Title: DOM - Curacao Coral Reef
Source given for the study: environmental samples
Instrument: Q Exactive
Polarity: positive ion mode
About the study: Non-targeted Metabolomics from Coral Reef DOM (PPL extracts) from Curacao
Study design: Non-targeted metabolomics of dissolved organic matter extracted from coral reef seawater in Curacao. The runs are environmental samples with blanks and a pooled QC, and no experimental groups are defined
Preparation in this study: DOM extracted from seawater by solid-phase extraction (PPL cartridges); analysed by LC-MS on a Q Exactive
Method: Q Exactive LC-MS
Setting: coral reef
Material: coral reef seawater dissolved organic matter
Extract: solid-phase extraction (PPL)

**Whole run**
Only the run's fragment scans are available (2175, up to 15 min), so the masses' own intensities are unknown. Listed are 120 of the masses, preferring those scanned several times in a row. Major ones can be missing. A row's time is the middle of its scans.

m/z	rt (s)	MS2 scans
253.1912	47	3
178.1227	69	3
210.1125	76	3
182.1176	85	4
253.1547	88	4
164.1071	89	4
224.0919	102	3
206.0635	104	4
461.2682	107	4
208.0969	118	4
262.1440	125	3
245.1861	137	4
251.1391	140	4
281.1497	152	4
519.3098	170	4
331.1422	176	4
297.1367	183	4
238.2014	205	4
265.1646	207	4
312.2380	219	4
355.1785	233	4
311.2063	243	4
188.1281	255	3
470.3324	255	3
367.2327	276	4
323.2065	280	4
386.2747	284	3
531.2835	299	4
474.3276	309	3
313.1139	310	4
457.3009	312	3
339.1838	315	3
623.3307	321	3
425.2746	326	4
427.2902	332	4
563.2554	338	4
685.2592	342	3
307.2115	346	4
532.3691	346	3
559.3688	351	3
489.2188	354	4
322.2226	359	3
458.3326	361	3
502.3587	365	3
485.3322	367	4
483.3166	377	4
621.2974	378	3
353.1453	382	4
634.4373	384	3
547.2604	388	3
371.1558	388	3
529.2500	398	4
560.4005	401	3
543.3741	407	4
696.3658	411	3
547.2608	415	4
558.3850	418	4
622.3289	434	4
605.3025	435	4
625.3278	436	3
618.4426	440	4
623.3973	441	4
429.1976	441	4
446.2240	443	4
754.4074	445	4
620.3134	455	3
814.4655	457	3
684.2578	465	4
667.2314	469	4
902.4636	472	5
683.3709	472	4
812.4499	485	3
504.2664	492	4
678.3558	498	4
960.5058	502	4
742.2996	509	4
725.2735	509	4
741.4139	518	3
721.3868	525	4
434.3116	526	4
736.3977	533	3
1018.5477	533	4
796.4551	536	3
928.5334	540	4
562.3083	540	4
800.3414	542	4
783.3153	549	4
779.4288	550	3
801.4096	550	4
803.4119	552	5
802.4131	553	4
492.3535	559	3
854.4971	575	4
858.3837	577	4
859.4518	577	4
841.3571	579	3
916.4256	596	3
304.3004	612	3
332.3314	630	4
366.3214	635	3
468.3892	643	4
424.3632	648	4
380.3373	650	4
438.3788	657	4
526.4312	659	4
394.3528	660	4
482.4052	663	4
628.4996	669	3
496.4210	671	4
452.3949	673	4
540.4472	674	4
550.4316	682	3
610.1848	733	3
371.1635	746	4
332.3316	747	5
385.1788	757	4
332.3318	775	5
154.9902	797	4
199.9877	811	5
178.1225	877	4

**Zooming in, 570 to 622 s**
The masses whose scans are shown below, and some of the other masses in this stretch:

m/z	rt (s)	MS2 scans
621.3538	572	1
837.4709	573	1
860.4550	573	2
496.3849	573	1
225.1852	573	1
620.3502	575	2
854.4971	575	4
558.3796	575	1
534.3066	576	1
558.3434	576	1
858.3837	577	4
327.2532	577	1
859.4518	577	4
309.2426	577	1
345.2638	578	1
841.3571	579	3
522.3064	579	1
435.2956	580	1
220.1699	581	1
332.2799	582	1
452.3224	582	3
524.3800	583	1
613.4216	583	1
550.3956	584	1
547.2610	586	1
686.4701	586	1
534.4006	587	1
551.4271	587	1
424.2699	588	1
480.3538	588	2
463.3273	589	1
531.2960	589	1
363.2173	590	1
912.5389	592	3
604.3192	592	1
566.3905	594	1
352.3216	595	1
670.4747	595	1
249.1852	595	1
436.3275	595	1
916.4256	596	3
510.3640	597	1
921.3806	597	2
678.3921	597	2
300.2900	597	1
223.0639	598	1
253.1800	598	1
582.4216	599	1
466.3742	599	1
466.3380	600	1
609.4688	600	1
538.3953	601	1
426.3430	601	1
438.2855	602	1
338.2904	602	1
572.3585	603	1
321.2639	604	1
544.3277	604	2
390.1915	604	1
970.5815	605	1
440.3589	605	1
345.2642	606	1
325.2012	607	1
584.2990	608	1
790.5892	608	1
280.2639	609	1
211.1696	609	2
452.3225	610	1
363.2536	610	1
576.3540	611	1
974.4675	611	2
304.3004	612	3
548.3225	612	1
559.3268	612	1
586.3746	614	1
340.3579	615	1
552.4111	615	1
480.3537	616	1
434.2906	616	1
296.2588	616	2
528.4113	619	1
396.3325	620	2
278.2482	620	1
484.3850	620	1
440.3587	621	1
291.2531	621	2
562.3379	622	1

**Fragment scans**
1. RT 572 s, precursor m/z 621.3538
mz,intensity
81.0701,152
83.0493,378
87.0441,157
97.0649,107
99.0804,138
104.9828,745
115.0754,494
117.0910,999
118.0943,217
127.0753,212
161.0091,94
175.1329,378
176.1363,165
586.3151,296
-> Mass differences fit H2O + NH3 to 586.3151. By mass alone: 127.0753 C7H11O2+, 117.0910 C6H13O2+, 115.0754 C6H11O2+, 99.0804 C6H11O+, 97.0649 C6H9O+, 87.0441 C4H7O2+, 83.0493 C5H7O+, 81.0701 C6H9+.

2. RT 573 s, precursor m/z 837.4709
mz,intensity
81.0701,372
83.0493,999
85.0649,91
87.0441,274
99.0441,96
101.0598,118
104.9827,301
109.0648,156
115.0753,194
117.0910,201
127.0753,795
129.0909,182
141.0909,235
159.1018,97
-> By mass alone: 159.1018 C8H15O3+, 141.0909 C8H13O2+, 129.0909 C7H13O2+, 127.0753 C7H11O2+, 117.0910 C6H13O2+, 115.0753 C6H11O2+, 109.0648 C7H9O+, 101.0598 C5H9O2+, 99.0441 C5H7O2+, 87.0441 C4H7O2+, 85.0649 C5H9O+, 83.0493 C5H7O+, 81.0701 C6H9+.

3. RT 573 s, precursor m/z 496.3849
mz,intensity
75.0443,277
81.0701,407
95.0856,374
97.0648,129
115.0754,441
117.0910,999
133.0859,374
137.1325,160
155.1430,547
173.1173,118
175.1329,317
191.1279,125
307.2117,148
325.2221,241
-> Tentative composition C25H54NO8+. This spectrum alone may not be enough to confirm it. (p = 0.63).
Assigned peaks:
  75.0443: C3H7O2+
  81.0701: C6H9+
  95.0856: C7H11+
  97.0648: C6H9O+
  115.0754: C6H11O2+
  117.0910: C6H13O2+
  133.0859: C6H13O3+
  137.1325: C10H17+
  155.1430: C10H19O+
  173.1173: C9H17O3+
  175.1329: C9H19O3+
  191.1279: C9H19O4+
  307.2117: C15H31O6+
  325.2221: C15H33O7+

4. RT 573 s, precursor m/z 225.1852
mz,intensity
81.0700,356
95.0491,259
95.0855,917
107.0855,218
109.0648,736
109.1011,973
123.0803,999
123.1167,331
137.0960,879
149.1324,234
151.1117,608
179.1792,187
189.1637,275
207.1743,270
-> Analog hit: 12-Hydroxy lauric acid | O=C(O)CCCCCCCCCCCO | [M+H-H2O]+ | delta +26.0157 | +C2H2. That gives C14H25O2+. Reads as C2H2 more (two carbons and a double bond). The formula is firmer than the structure.
Assigned peaks:
  81.0700: C6H9+
  95.0491: C6H7O+
  95.0855: C7H11+
  107.0855: C8H11+
  109.0648: C7H9O+
  109.1011: C8H13+
  123.0803: C8H11O+
  123.1167: C9H15+
  137.0960: C9H13O+ loss of C5H12O
  149.1324: C11H17+ loss of C3H8O2
  151.1117: C10H15O+ loss of C4H10O
  189.1637: C14H21+ loss of 2 H2O
  207.1743: C14H23O+ loss of H2O

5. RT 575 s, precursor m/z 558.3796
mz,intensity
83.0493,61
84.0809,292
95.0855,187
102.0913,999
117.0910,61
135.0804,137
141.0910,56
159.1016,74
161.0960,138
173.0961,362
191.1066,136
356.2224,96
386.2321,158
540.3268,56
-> Tentative composition C33H52NO6+. (p = 0.85).
Structure candidates for C33H48O6 [M+NH4]+, most likely first:
  Leptomycin, CCC(C=CC1OC(=O)C=CC1C)=CC(C)CC=CC(C)=CC(C)C(=O)C(C)C(O)C(C)CC(C)=CC(=O)O: 0.17
  not listed: 0.83
Assigned peaks:
  83.0493: C5H7O+
  84.0809: C5H10N+
  95.0855: C7H11+
  102.0913: C5H12NO+
  117.0910: C6H13O2+
  135.0804: C9H11O+
  141.0910: C8H13O2+
  159.1016: C8H15O3+
  161.0960: C11H13O+
  173.0961: C12H13O+
  191.1066: C12H15O2+
  356.2224: C22H30NO3+
  386.2321: C23H32NO4+

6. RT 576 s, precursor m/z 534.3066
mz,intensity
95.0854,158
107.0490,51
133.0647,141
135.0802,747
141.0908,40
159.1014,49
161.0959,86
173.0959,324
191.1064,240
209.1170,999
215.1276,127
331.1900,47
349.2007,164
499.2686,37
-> Likely formula C29H40O8 ([M+NH4]+, ion C29H44NO8+). (p = 1.00). Likely class: Benzene and substituted derivatives.
Assigned peaks:
  95.0854: C7H11+
  107.0490: C7H7O+
  133.0647: C9H9O+
  135.0802: C9H11O+
  141.0908: C8H13O2+
  159.1014: C8H15O3+
  161.0959: C11H13O+
  173.0959: C12H13O+
  191.1064: C12H15O2+
  209.1170: C12H17O3+
  215.1276: C11H19O4+
  331.1900: C20H27O4+
  349.2007: C20H29O5+

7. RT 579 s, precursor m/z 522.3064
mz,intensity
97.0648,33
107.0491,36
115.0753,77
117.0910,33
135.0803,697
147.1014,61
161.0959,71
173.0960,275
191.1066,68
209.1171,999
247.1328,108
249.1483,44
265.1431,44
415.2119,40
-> Likely formula C28H40O8 ([M+NH4]+, ion C28H44NO8+). (p = 0.99). Likely class: Benzene and substituted derivatives.
Assigned peaks:
  115.0753: C6H11O2+
  135.0803: C9H11O+
  147.1014: C7H15O3+
  161.0959: C11H13O+
  173.0960: C12H13O+
  191.1066: C12H15O2+
  209.1171: C12H17O3+
  247.1328: C15H19O3+
  249.1483: C15H21O3+
  265.1431: C15H21O4+

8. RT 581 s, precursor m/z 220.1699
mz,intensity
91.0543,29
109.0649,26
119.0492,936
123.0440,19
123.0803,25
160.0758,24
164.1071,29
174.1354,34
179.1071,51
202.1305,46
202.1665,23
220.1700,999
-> Composition C14H22NO+; not identified further. (p = 1.00). Likely class: Benzene and substituted derivatives.
Assigned peaks:
  119.0492: C8H7O+
  220.1700: precursor

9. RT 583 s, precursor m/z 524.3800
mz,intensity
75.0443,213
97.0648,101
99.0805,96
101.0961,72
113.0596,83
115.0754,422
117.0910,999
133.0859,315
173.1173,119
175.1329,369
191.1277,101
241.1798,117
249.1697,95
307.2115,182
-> Likely formula C26H50O9 ([M+NH4]+, ion C26H54NO9+). (p = 0.90).
Assigned peaks:
  75.0443: C3H7O2+
  97.0648: C6H9O+
  99.0805: C6H11O+
  101.0961: C6H13O+
  113.0596: C6H9O2+
  115.0754: C6H11O2+
  117.0910: C6H13O2+
  133.0859: C6H13O3+
  173.1173: C9H17O3+
  175.1329: C9H19O3+
  191.1277: C9H19O4+
  241.1798: C14H25O3+
  249.1697: C12H25O5+
  307.2115: C15H31O6+

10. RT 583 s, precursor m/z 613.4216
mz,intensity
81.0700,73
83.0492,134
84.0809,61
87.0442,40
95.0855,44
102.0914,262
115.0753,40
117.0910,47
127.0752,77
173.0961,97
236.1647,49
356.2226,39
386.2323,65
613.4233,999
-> Composition C36H57N2O6+; not identified further. (p = 1.00). Likely class: Benzene and substituted derivatives.
Assigned peaks:
  81.0700: C6H9+
  83.0492: C5H7O+
  84.0809: C5H10N+
  87.0442: C4H7O2+
  95.0855: C7H11+
  102.0914: C5H12NO+
  115.0753: C6H11O2+
  117.0910: C6H13O2+
  127.0752: C7H11O2+
  173.0961: C12H13O+
  236.1647: C14H22NO2+
  356.2226: C22H30NO3+
  386.2323: C23H32NO4+
  613.4233: precursor

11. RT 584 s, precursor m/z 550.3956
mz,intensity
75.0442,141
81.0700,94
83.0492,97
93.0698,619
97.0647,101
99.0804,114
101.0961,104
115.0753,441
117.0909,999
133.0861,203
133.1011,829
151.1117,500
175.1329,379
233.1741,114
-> Likely formula C28H52O9 ([M+NH4]+, ion C28H56NO9+). (p = 0.92).
Assigned peaks:
  75.0442: C3H7O2+
  81.0700: C6H9+
  83.0492: C5H7O+
  93.0698: C7H9+
  97.0647: C6H9O+
  99.0804: C6H11O+
  101.0961: C6H13O+
  115.0753: C6H11O2+
  117.0909: C6H13O2+
  133.0861: C6H13O3+
  133.1011: C10H13+
  151.1117: C10H15O+
  175.1329: C9H19O3+
  233.1741: C12H25O4+

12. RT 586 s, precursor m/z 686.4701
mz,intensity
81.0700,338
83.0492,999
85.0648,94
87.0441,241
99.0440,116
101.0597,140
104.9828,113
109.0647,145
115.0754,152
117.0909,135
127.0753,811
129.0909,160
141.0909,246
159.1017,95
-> By mass alone: 159.1017 C8H15O3+, 141.0909 C8H13O2+, 129.0909 C7H13O2+, 127.0753 C7H11O2+, 117.0909 C6H13O2+, 115.0754 C6H11O2+, 109.0647 C7H9O+, 101.0597 C5H9O2+, 99.0440 C5H7O2+, 87.0441 C4H7O2+, 85.0648 C5H9O+, 83.0492 C5H7O+, 81.0700 C6H9+.

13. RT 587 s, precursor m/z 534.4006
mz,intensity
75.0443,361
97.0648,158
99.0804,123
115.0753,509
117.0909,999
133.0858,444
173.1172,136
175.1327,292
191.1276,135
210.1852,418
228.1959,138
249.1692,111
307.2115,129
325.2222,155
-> Composition C28H56NO8+; not identified further. (p = 0.95).
Assigned peaks:
  75.0443: C3H7O2+
  97.0648: C6H9O+
  99.0804: C6H11O+
  115.0753: C6H11O2+
  117.0909: C6H13O2+
  173.1172: C9H17O3+
  175.1327: C9H19O3+
  191.1276: C9H19O4+
  210.1852: C13H24NO+
  228.1959: C13H26NO2+
  249.1692: C12H25O5+
  307.2115: C15H31O6+
  325.2222: C15H33O7+

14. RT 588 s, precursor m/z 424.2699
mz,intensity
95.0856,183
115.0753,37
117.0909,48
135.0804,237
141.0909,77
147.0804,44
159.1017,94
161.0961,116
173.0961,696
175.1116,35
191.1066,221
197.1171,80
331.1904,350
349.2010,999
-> Composition C23H38NO6+; not identified further. (p = 0.98).
Assigned peaks:
  95.0856: C7H11+
  117.0909: C6H13O2+
  135.0804: C9H11O+
  141.0909: C8H13O2+
  147.0804: C10H11O+
  159.1017: C8H15O3+
  161.0961: C11H13O+
  173.0961: C12H13O+
  191.1066: C12H15O2+
  197.1171: C11H17O3+
  331.1904: C20H27O4+
  349.2010: C20H29O5+ loss of C3H9NO

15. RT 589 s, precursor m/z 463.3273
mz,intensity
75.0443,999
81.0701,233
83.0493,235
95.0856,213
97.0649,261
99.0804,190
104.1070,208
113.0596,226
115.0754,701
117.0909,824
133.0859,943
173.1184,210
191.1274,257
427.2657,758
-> By mass alone: 133.0859 C6H13O3+, 117.0909 C6H13O2+, 115.0754 C6H11O2+, 113.0596 C6H9O2+, 104.1070 C5H14NO+, 99.0804 C6H11O+, 97.0649 C6H9O+, 95.0856 C7H11+, 83.0493 C5H7O+, 81.0701 C6H9+, 75.0443 C3H7O2+. Commonly read as 133.0859 (polyethylene glycol unit), 104.1070 (choline), though other structures fit.

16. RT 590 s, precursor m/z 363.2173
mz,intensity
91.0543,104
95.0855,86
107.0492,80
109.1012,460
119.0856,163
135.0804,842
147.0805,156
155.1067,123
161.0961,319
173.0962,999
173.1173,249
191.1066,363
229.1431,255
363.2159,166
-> Composition C21H31O5+; not identified further. (p = 1.00).
Assigned peaks:
  91.0543: C7H7+
  95.0855: C7H11+
  107.0492: C7H7O+
  109.1012: C8H13+
  119.0856: C9H11+
  135.0804: C9H11O+
  147.0805: C10H11O+
  155.1067: C9H15O2+
  161.0961: C11H13O+
  173.0962: C12H13O+
  173.1173: C9H17O3+
  191.1066: C12H15O2+
  229.1431: C12H21O4+
  363.2159: precursor

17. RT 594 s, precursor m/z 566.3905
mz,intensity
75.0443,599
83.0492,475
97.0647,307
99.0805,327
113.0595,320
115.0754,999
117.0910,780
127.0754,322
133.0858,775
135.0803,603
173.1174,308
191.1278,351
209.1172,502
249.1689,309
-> Tentative composition C28H56NO10+. (p = 0.57).
Structure candidates for C28H52O10 [M+NH4]+, most likely first:
  C1CCC2OCCOCCOCCOCCOC3CCCCC3OCCOCCOCCOCCOC2C1: 0.13
  not listed: 0.87
Assigned peaks:
  75.0443: C3H7O2+
  83.0492: C5H7O+
  97.0647: C6H9O+
  99.0805: C6H11O+
  113.0595: C6H9O2+
  115.0754: C6H11O2+
  117.0910: C6H13O2+
  127.0754: C7H11O2+
  133.0858: C6H13O3+
  135.0803: C9H11O+
  173.1174: C9H17O3+
  191.1278: C9H19O4+
  209.1172: C12H17O3+
  249.1689: C12H25O5+

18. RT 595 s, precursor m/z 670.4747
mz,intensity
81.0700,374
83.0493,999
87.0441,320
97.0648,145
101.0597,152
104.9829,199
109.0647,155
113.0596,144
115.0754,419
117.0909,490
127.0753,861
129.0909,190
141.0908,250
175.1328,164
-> Tentative formulas, best first: C33H68NO12+ 0.52. Top candidate: [M+NH4]+ of C33H64O12. If C33H68NO12+: assigned ions: 175.1328 C9H19O3+, 141.0908 C8H13O2+, 129.0909 C7H13O2+, 127.0753 C7H11O2+, 117.0909 C6H13O2+, 115.0754 C6H11O2+, 113.0596 C6H9O2+, 109.0647 C7H9O+, 101.0597 C5H9O2+, 97.0648 C6H9O+, 87.0441 C4H7O2+, 83.0493 C5H7O+, 81.0700 C6H9+.

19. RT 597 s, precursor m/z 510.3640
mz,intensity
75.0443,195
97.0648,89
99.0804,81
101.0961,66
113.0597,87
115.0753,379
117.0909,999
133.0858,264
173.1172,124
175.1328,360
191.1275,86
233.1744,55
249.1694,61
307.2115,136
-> Likely formula C25H48O9 ([M+NH4]+, ion C25H52NO9+). (p = 0.96).
Assigned peaks:
  75.0443: C3H7O2+
  97.0648: C6H9O+
  99.0804: C6H11O+
  101.0961: C6H13O+
  113.0597: C6H9O2+
  115.0753: C6H11O2+
  117.0909: C6H13O2+
  133.0858: C6H13O3+
  173.1172: C9H17O3+
  175.1328: C9H19O3+
  191.1275: C9H19O4+
  233.1744: C12H25O4+
  249.1694: C12H25O5+
  307.2115: C15H31O6+

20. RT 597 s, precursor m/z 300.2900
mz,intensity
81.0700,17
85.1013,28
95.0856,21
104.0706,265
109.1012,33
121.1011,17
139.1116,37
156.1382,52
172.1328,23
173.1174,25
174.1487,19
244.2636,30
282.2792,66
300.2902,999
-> Likely formula C18H37NO2 ([M+H]+, ion C18H38NO2+). (p = 0.71).
Assigned peaks:
  81.0700: C6H9+
  85.1013: C6H13+
  95.0856: C7H11+
  104.0706: C4H10NO2+
  109.1012: C8H13+
  121.1011: C9H13+
  139.1116: C9H15O+
  156.1382: C9H18NO+
  172.1328: C9H18NO2+
  174.1487: C9H20NO2+
  244.2636: C15H34NO+ loss of C3H4O
  282.2792: C18H36NO+ loss of H2O
  300.2902: precursor

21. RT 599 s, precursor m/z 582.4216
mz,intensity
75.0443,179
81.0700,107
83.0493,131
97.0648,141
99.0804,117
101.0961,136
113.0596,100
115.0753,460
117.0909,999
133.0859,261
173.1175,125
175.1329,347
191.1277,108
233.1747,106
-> Tentative formulas, best first: C29H60NO10+ 0.81. Top candidate: [M+NH4]+ of C29H56O10. If C29H60NO10+: assigned product ions: 233.1747 C12H25O4+, 191.1277 C9H19O4+, 175.1329 C9H19O3+, 173.1175 C9H17O3+, 133.0859 C6H13O3+, 117.0909 C6H13O2+, 115.0753 C6H11O2+, 113.0596 C6H9O2+, 101.0961 C6H13O+, 99.0804 C6H11O+, 97.0648 C6H9O+, 83.0493 C5H7O+, 81.0700 C6H9+, 75.0443 C3H7O2+.

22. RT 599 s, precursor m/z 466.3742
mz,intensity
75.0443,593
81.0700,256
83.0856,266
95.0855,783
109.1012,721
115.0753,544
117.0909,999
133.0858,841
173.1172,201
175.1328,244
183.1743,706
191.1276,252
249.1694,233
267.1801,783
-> Likely formula C24H48O7 ([M+NH4]+, ion C24H52NO7+). (p = 0.97).
Assigned peaks:
  75.0443: C3H7O2+
  81.0700: C6H9+
  83.0856: C6H11+
  95.0855: C7H11+
  109.1012: C8H13+
  115.0753: C6H11O2+
  117.0909: C6H13O2+
  173.1172: C9H17O3+
  175.1328: C9H19O3+
  183.1743: C12H23O+
  191.1276: C9H19O4+
  249.1694: C12H25O5+
  267.1801: C12H27O6+

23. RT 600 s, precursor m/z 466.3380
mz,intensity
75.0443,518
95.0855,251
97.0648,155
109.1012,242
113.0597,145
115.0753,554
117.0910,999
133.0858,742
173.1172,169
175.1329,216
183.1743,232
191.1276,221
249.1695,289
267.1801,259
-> Likely formula C23H44O8 ([M+NH4]+, ion C23H48NO8+). (p = 0.79).
Assigned peaks:
  75.0443: C3H7O2+
  95.0855: C7H11+
  97.0648: C6H9O+
  109.1012: C8H13+
  113.0597: C6H9O2+
  115.0753: C6H11O2+
  117.0910: C6H13O2+
  133.0858: C6H13O3+
  173.1172: C9H17O3+
  175.1329: C9H19O3+
  183.1743: C12H23O+
  191.1276: C9H19O4+
  249.1695: C12H25O5+
  267.1801: C12H27O6+

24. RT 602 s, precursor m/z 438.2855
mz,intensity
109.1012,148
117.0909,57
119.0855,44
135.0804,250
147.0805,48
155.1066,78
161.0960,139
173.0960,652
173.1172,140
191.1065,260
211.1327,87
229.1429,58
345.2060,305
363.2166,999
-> Composition C24H40NO6+; not identified further. (p = 0.99).
Assigned peaks:
  109.1012: C8H13+
  117.0909: C6H13O2+
  119.0855: C9H11+
  135.0804: C9H11O+
  147.0805: C10H11O+
  155.1066: C9H15O2+
  161.0960: C11H13O+
  173.0960: C12H13O+
  173.1172: C9H17O3+
  191.1065: C12H15O2+
  211.1327: C12H19O3+
  229.1429: C12H21O4+
  345.2060: C21H29O4+
  363.2166: C21H31O5+ loss of C3H9NO

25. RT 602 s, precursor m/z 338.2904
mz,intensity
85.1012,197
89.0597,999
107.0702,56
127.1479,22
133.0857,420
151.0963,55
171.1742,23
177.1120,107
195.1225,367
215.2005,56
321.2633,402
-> Likely formula C17H36O5 ([M+NH4]+, ion C17H40NO5+). (p = 1.00). Likely class: Organooxygen compounds.
Structure candidates for C17H36O5 [M+NH4]+, most likely first:
  2-[2-[2-(2-nonoxyethoxy)ethoxy]ethoxy]ethanol, CCCCCCCCCOCCOCCOCCOCCO: 0.34
  2-[2-[2-[2-(7-methyloctoxy)ethoxy]ethoxy]ethoxy]ethanol, CC(C)CCCCCCOCCOCCOCCOCCO: 0.06
  not listed: 0.60
Assigned peaks:
  85.1012: C6H13+
  107.0702: C4H11O3+
  151.0963: C6H15O4+
  195.1225: C8H19O5+
  321.2633: C17H37O5+ loss of NH3

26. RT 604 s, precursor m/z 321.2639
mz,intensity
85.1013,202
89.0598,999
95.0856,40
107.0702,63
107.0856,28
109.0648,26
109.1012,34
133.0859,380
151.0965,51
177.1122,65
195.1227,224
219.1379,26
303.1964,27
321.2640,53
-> Elutes with scan 25, and the two masses fit one molecule, C17H36O5, as [M+NH4]+ there and [M+H]+ here. Tentatively 2-[2-[2-(2-nonoxyethoxy)ethoxy]ethoxy]ethanol, CCCCCCCCCOCCOCCOCCOCCO or a related isomer (C17H36O5, [M+H]+). (p = 0.51). Likely class: Organooxygen compounds.
Structure candidates for C17H36O5 [M+H]+, most likely first:
  2-[2-[2-(2-nonoxyethoxy)ethoxy]ethoxy]ethanol, CCCCCCCCCOCCOCCOCCOCCO: 0.20
  not listed: 0.80
Assigned peaks:
  85.1013: C6H13+
  107.0702: C4H11O3+
  151.0965: C6H15O4+
  195.1227: C8H19O5+
  321.2640: precursor

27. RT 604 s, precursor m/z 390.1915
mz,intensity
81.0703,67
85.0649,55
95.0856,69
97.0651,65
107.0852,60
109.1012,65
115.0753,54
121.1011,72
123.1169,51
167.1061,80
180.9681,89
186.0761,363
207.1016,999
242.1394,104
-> Composition C21H28NO6+; not identified further. (p = 0.96).
Assigned peaks:
  81.0703: C6H9+
  85.0649: C5H9O+
  95.0856: C7H11+
  97.0651: C6H9O+
  107.0852: C8H11+
  109.1012: C8H13+
  115.0753: C6H11O2+
  121.1011: C9H13+
  123.1169: C9H15+
  167.1061: C10H15O2+
  186.0761: C8H12NO4+
  207.1016: C12H15O3+
  242.1394: C12H20NO4+

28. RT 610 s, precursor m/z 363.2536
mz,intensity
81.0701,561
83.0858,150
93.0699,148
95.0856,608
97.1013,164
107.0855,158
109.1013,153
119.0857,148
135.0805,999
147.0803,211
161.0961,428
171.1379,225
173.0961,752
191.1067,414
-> Composition C22H35O4+; not identified further. (p = 0.98).
Assigned peaks:
  81.0701: C6H9+
  83.0858: C6H11+
  93.0699: C7H9+
  95.0856: C7H11+
  97.1013: C7H13+
  107.0855: C8H11+
  109.1013: C8H13+
  119.0857: C9H11+
  135.0805: C9H11O+
  147.0803: C10H11O+
  161.0961: C11H13O+
  171.1379: C10H19O2+
  173.0961: C12H13O+
  191.1067: C12H15O2+

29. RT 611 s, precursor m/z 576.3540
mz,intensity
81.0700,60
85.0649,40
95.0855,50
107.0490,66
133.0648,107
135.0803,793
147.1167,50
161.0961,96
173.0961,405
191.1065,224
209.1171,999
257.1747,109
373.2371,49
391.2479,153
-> Likely formula C32H46O8 ([M+NH4]+, ion C32H50NO8+). (p = 1.00). Likely class: Benzene and substituted derivatives.
Structure candidates for C32H46O8 [M+NH4]+, most likely first:
  CC(C)(c1ccc(OCC(O)CO)cc1)c1ccc(OCC(O)COC(=O)CCCCCCCCC2CO2)cc1 (in silico): 0.16
  not listed: 0.84
Assigned peaks:
  81.0700: C6H9+
  95.0855: C7H11+
  107.0490: C7H7O+
  133.0648: C9H9O+
  135.0803: C9H11O+
  147.1167: C11H15+
  161.0961: C11H13O+
  173.0961: C12H13O+
  191.1065: C12H15O2+
  209.1171: C12H17O3+
  257.1747: C14H25O4+
  373.2371: C23H33O4+
  391.2479: C23H35O5+

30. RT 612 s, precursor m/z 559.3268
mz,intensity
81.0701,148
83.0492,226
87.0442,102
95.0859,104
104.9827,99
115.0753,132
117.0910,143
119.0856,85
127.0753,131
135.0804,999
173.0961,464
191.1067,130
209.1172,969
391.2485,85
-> Appears at about the same time as scan 29, and the two masses fit one molecule, C32H46O8, as [M+NH4]+ there and [M+H]+ here. That would make the ion C32H47O8+.
Structure candidates for C32H46O8 [M+H]+, most likely first:
  CC(C)(c1ccc(OCC(O)CO)cc1)c1ccc(OCC(O)COC(=O)CCCCCCCCC2CO2)cc1 (in silico): 0.12
  not listed: 0.88
Assigned peaks:
  81.0701: C6H9+
  83.0492: C5H7O+
  87.0442: C4H7O2+
  95.0859: C7H11+
  104.9827: C2HO5+
  115.0753: C6H11O2+
  117.0910: C6H13O2+
  119.0856: C9H11+
  127.0753: C7H11O2+
  135.0804: C9H11O+
  173.0961: C12H13O+
  191.1067: C12H15O2+
  209.1172: C12H17O3+
  391.2485: C23H35O5+

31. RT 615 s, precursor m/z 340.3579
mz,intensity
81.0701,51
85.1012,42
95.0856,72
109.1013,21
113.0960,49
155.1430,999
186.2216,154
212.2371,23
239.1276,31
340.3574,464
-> Composition C22H46NO+; not identified further. (p = 1.00).
Assigned peaks:
  81.0701: C6H9+
  85.1012: C6H13+
  95.0856: C7H11+
  113.0960: C7H13O+
  155.1430: C10H19O+
  186.2216: C12H28N+
  340.3574: precursor

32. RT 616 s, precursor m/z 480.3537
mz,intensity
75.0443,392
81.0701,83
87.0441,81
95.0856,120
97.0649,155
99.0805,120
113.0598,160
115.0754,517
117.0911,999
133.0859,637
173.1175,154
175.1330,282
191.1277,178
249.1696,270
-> Likely formula C24H46O8 ([M+NH4]+, ion C24H50NO8+). (p = 0.87).
Assigned peaks:
  75.0443: C3H7O2+
  81.0701: C6H9+
  87.0441: C4H7O2+
  95.0856: C7H11+
  97.0649: C6H9O+
  99.0805: C6H11O+
  113.0598: C6H9O2+
  115.0754: C6H11O2+
  117.0911: C6H13O2+
  133.0859: C6H13O3+
  173.1175: C9H17O3+
  175.1330: C9H19O3+
  191.1277: C9H19O4+
  249.1696: C12H25O5+

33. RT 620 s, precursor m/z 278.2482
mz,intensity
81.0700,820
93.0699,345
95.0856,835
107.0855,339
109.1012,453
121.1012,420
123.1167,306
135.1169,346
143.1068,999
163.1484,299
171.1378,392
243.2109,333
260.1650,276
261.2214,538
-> Composition C18H32NO+; not identified further. (p = 0.96).
Assigned peaks:
  81.0700: C6H9+
  93.0699: C7H9+
  95.0856: C7H11+
  107.0855: C8H11+
  109.1012: C8H13+
  121.1012: C9H13+
  123.1167: C9H15+
  135.1169: C10H15+
  163.1484: C12H19+
  243.2109: C18H27+ loss of H2O + NH3
  261.2214: C18H29O+ loss of NH3

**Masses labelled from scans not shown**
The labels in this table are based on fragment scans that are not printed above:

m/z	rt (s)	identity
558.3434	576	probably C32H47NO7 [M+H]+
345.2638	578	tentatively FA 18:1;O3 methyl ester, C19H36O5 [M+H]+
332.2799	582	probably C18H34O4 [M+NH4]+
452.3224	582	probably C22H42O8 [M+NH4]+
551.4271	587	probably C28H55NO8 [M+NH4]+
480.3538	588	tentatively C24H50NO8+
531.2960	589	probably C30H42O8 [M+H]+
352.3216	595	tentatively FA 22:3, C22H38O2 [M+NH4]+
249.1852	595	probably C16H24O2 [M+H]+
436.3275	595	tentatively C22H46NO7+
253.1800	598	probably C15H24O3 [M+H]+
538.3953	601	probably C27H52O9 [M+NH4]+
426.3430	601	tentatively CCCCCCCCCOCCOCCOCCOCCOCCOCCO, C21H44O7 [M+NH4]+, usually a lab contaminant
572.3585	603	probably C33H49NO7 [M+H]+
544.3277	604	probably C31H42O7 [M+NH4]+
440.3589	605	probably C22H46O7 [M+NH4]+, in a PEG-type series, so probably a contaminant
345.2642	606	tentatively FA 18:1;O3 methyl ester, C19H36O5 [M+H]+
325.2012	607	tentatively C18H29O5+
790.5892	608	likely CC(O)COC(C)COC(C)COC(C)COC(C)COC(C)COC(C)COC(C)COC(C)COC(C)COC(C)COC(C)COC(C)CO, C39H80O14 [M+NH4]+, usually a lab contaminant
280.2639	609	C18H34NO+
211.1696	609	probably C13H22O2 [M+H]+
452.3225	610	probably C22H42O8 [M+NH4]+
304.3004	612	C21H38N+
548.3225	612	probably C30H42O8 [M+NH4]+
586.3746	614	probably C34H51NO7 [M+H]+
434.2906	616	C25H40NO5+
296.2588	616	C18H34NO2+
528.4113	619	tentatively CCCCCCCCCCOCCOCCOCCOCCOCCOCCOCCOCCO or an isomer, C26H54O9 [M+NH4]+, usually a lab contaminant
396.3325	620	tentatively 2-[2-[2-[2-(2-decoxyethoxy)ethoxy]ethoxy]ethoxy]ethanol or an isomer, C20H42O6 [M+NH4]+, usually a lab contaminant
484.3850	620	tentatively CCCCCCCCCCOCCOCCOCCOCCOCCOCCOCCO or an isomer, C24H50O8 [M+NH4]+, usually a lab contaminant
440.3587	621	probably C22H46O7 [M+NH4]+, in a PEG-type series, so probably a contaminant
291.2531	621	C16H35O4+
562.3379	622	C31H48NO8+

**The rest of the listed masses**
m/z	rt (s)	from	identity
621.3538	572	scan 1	unknown
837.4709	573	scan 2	unknown
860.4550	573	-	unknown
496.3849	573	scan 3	tentatively C25H54NO8+
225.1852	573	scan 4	C14H25O2+
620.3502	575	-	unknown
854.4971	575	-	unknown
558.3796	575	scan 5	tentatively C33H52NO6+
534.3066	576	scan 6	probably C29H40O8 [M+NH4]+
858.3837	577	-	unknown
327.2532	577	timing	probably [M+H-H2O]+ of the molecule that gives 345.2638 (tentatively FA 18:1;O3 methyl ester)
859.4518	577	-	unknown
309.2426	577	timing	probably [M+H-2H2O]+ of the molecule that gives 345.2638 (tentatively FA 18:1;O3 methyl ester)
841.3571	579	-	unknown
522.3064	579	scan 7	probably C28H40O8 [M+NH4]+
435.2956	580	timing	probably [M+H]+ of the molecule that gives 452.3224 (C22H42O8)
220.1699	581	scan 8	C14H22NO+
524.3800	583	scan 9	probably C26H50O9 [M+NH4]+
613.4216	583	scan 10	C36H57N2O6+
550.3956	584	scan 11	probably C28H52O9 [M+NH4]+
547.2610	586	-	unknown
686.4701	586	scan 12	unknown
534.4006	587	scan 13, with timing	probably [M+H]+ of the molecule that gives 551.4271 (C28H55NO8)
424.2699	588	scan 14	C23H38NO6+
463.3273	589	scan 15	unknown
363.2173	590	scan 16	C21H31O5+
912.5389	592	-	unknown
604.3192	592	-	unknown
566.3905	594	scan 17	tentatively C28H56NO10+
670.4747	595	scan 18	unknown
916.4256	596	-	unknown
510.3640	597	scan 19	probably C25H48O9 [M+NH4]+
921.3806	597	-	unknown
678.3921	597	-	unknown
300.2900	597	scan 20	probably C18H37NO2 [M+H]+
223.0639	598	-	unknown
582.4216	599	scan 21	unknown
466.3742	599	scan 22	probably C24H48O7 [M+NH4]+
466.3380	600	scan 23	probably C23H44O8 [M+NH4]+
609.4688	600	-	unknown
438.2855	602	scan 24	C24H40NO6+
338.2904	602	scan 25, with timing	probably [M+NH4]+ of the molecule that gives 321.2639 (C17H36O5), usually a lab contaminant
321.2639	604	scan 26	tentatively 2-[2-[2-(2-nonoxyethoxy)ethoxy]ethoxy]ethanol or an isomer, C17H36O5 [M+H]+, usually a lab contaminant
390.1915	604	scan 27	C21H28NO6+
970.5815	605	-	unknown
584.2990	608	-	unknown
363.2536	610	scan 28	C22H35O4+
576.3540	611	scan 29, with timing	probably [M+NH4]+ of the molecule that gives 559.3268 (C32H46O8)
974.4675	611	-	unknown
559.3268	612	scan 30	probably C32H46O8 [M+H]+
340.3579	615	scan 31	C22H46NO+
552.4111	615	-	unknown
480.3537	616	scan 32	probably C24H46O8 [M+NH4]+
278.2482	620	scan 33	C18H32NO+

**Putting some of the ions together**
- At 578 s, 3 masses probably come from one molecule, tentatively FA 18:1;O3 methyl ester (C19H36O5): 345.2638 [M+H]+, 327.2532 [M+H-H2O]+ and 309.2426 [M+H-2H2O]+.
- At 582 s, 2 masses probably come from one molecule, C22H42O8: 452.3224 [M+NH4]+ and 435.2956 [M+H]+.
- At 587 s, 2 masses probably come from one molecule, C28H55NO8: 551.4271 [M+NH4]+ and 534.4006 [M+H]+.
- At 604 s, 2 masses probably come from one molecule, tentatively 2-[2-[2-(2-nonoxyethoxy)ethoxy]ethoxy]ethanol or an isomer (C17H36O5), usually a lab contaminant: 321.2639 [M+H]+ and 338.2904 [M+NH4]+.
- At 612 s, 2 masses probably come from one molecule, C32H46O8: 559.3268 [M+H]+ and 576.3540 [M+NH4]+.